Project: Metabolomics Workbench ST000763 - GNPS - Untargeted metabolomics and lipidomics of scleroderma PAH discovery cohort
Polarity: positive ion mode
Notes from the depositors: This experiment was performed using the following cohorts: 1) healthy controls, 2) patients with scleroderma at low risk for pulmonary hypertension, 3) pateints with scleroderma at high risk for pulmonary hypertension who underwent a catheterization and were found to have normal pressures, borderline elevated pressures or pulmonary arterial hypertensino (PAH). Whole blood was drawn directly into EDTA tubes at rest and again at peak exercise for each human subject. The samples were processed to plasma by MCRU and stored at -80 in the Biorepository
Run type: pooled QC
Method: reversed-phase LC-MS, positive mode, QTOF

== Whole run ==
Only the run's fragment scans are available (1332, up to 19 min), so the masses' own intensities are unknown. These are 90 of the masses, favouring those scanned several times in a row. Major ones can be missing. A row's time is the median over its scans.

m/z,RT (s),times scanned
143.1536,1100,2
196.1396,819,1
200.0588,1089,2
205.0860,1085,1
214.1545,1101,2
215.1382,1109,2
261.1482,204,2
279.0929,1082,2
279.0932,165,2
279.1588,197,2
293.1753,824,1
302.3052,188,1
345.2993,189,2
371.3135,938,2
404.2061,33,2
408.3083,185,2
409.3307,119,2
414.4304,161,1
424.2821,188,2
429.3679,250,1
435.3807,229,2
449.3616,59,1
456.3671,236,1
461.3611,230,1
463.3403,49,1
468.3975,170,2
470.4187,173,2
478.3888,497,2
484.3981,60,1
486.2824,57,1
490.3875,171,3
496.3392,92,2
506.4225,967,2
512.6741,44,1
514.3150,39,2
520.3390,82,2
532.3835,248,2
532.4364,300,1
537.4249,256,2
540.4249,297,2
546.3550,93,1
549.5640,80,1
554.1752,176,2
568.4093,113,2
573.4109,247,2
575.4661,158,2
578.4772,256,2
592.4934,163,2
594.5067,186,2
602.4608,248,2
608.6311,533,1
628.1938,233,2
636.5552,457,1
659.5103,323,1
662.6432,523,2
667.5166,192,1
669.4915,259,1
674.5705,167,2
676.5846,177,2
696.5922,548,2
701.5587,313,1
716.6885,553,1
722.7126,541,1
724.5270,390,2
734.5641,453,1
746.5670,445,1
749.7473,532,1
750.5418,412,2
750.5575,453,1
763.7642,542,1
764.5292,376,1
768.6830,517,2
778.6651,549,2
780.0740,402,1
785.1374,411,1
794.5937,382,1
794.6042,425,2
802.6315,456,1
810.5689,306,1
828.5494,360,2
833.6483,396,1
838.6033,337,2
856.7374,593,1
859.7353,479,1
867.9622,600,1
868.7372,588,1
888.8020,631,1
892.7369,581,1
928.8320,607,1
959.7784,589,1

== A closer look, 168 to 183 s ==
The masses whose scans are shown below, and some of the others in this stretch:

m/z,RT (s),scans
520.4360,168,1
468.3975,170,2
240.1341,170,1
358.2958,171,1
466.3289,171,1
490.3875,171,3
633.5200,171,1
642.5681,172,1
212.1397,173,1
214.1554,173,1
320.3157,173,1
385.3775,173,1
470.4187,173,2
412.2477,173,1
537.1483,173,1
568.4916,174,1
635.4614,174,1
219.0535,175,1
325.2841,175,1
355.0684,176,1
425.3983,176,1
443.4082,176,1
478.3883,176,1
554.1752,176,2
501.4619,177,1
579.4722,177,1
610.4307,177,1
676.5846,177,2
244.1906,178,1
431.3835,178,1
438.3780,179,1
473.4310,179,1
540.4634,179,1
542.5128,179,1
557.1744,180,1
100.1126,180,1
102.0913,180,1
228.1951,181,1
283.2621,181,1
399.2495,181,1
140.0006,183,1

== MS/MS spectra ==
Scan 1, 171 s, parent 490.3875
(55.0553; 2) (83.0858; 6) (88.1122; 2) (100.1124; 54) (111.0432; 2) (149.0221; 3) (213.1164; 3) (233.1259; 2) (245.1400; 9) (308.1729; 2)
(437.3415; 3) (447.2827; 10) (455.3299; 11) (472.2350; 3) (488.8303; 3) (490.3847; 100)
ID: By mass alone: 100.1124 C6H14N+, 83.0858 C6H11+.

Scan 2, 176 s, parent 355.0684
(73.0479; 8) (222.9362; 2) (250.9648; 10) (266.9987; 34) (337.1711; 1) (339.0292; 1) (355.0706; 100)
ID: Reads as siloxane background ion.

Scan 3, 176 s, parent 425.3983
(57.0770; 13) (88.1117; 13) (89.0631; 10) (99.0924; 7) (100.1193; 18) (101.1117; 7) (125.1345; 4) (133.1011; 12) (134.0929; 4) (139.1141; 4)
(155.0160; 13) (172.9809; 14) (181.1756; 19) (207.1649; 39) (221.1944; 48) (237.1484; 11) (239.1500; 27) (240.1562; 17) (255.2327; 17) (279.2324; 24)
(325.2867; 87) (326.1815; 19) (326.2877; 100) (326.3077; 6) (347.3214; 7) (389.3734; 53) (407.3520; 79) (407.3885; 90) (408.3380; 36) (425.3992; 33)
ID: Ion formula probably C27H53O3+. This ion alone may not settle the call.

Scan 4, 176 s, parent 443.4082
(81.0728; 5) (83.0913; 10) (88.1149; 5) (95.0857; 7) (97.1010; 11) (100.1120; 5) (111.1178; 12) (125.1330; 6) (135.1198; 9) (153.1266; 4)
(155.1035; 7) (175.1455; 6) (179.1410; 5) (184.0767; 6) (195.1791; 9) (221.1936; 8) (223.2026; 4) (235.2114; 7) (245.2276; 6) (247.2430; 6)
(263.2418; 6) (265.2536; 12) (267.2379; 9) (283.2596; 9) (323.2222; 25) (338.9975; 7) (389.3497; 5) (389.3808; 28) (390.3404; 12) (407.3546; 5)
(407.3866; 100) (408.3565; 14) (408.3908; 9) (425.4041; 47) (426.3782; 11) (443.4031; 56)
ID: By mass alone: 125.1330 C9H17+, 111.1178 C8H15+, 100.1120 C6H14N+, 97.1010 C7H13+, 95.0857 C7H11+.

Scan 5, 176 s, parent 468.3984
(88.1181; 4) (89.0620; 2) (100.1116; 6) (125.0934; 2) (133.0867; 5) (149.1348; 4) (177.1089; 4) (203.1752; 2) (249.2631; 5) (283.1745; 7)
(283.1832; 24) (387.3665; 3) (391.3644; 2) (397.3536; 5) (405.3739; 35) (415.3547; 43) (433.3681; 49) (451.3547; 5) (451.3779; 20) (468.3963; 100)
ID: By mass alone: 133.0867 C6H13O3+, 100.1116 C6H14N+.

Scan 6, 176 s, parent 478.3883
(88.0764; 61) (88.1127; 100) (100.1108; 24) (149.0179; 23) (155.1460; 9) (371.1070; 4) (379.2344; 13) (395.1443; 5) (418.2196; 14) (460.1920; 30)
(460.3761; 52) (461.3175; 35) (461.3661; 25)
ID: The ion is C29H52NO4+.

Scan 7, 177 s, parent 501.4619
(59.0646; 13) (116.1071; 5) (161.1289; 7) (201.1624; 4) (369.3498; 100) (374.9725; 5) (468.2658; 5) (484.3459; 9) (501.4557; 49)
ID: Ranked ion formulas (unconfirmed): C29H61N2O4+, score 0.22.

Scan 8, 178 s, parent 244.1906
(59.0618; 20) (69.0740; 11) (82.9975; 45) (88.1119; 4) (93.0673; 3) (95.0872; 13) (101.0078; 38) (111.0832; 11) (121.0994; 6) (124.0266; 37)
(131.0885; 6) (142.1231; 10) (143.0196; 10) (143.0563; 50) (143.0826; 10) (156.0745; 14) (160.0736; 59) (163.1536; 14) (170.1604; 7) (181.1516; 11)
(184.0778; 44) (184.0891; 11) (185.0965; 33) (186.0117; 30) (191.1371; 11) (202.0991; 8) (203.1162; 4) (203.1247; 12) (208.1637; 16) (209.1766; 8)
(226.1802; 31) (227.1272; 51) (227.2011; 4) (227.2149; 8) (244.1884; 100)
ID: Precursor loses H2O to 226.1802. By mass alone: 88.1119 C5H14N+.

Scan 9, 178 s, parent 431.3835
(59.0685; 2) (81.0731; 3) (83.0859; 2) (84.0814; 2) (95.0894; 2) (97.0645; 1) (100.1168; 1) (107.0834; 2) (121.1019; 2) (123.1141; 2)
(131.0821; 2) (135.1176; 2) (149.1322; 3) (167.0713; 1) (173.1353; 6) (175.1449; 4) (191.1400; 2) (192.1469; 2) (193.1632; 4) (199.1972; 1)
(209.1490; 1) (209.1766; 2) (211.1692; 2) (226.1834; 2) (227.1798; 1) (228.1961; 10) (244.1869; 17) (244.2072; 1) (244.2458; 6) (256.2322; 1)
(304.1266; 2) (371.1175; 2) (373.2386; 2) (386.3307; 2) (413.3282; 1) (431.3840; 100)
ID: By mass alone: 149.1322 C11H17+, 135.1176 C10H15+, 121.1019 C9H13+, 84.0814 C5H10N+, 83.0859 C6H11+.

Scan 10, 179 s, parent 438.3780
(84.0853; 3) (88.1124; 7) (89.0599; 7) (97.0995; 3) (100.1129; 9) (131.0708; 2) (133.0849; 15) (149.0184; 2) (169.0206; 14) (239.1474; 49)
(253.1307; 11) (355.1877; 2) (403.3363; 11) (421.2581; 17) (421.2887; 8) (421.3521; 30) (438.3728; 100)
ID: Precursor loses NH3 to 421.3521. By mass alone: 100.1129 C6H14N+, 89.0599 C4H9O2+, 88.1124 C5H14N+. Possible markers: 89.0599 (polyethylene glycol unit).

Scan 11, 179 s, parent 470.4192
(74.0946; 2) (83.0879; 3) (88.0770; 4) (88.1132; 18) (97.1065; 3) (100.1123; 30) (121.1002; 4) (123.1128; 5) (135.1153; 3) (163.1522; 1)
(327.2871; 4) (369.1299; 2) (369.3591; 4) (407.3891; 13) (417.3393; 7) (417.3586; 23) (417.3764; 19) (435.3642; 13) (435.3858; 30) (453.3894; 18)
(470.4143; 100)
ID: Precursor loses H2O + NH3 to 435.3858. Ranked ion formulas (unconfirmed): C28H56NO4+, score 0.79. Assuming C28H56NO4+: fragment formulas: 435.3858 C28H51O3+, 407.3891 C27H51O2+.

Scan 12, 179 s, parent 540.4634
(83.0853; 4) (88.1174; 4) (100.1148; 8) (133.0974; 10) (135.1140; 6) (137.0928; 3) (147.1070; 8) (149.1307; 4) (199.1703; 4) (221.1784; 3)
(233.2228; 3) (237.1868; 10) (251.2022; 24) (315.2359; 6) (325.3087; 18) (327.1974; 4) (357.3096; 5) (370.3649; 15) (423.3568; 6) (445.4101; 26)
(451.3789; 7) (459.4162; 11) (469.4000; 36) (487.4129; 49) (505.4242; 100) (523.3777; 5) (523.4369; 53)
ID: Ion formula probably C32H62NO5+.
Fragment ions: 237.1868 C15H25O2+; 251.2022 C16H27O2+; 451.3789 C28H51O4+ (loss of C4H11NO); 487.4129 C32H55O3+ (loss of 2 H2O + NH3); 505.4242 C32H57O4+ (loss of H2O + NH3); 523.4369 C32H59O5+ (loss of NH3)

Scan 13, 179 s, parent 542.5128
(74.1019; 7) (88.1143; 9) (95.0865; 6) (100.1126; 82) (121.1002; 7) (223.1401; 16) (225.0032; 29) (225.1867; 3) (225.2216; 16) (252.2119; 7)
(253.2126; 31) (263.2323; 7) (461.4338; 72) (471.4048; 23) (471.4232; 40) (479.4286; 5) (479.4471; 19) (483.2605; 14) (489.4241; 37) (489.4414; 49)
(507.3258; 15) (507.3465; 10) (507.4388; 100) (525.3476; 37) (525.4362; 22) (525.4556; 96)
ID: By mass alone: 100.1126 C6H14N+, 95.0865 C7H11+.

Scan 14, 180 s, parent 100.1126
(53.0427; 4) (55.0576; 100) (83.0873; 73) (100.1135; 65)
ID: The ion is C6H14N+.

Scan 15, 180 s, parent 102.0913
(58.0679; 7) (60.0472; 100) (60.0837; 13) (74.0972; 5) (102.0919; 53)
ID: Ion formula probably C5H12NO+.

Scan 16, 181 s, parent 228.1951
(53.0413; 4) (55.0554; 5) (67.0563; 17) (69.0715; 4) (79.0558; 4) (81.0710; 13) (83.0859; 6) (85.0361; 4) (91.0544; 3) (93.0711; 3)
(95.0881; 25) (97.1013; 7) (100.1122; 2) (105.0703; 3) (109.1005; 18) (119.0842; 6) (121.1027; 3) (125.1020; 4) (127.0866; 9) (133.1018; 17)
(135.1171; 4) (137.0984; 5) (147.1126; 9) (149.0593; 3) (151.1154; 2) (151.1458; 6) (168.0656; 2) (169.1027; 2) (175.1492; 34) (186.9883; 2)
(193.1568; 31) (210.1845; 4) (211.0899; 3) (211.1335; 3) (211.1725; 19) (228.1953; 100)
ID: Likely formula C13H25NO2 ([M+H]+, ion C13H26NO2+).

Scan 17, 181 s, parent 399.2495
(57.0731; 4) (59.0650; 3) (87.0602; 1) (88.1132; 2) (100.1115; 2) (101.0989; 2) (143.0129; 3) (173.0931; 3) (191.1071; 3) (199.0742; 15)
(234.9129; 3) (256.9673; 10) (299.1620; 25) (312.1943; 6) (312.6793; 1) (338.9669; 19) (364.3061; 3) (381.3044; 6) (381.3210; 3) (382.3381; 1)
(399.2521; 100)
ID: [M+H]+ of C18H39O7P, probably Tri(butoxyethyl)phosphate, CCCCOCCOP(=O)(OCCOCCCC)OCCOCCCC.

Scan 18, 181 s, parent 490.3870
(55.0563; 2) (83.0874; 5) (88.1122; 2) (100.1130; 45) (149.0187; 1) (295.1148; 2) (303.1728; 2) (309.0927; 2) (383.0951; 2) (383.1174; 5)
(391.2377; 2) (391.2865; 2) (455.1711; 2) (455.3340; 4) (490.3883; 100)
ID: The ion is C30H52NO4+. This scan alone may not settle the call.
Fragment ions: 100.1130 C6H14N+; 391.2865 C24H39O4+ (loss of C6H13N); 490.3883 C30H52NO4+ (precursor)

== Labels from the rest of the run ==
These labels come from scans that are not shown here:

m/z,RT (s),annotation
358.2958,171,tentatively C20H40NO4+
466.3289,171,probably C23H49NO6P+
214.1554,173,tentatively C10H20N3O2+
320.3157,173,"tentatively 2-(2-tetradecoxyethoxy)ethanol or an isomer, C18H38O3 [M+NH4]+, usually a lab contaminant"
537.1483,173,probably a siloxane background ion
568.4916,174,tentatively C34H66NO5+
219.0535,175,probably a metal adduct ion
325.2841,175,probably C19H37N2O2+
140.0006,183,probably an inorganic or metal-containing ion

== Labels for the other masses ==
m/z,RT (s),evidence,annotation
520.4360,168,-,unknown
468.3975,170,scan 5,unknown
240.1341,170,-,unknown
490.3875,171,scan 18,probably C30H52NO4+
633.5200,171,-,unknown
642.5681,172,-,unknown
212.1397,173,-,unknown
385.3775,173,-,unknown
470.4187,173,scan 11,unknown
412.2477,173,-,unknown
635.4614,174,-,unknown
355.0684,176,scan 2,probably a siloxane background ion
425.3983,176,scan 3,tentatively C27H53O3+
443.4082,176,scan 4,unknown
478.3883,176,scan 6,probably C29H52NO4+
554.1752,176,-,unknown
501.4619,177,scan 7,unknown
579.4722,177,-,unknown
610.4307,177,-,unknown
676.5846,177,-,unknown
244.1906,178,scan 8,unknown
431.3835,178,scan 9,unknown
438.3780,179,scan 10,unknown
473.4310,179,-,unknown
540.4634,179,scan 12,tentatively C32H62NO5+
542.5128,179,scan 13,unknown
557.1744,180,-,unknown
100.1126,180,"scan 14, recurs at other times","probably C6H14N+ (perhaps background, or a peak's tail)"
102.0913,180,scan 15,tentatively C5H12NO+
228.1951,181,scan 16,probably C13H25NO2 [M+H]+
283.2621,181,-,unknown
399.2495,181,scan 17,"likely Tri(butoxyethyl)phosphate, C18H39O7P [M+H]+, usually a lab contaminant"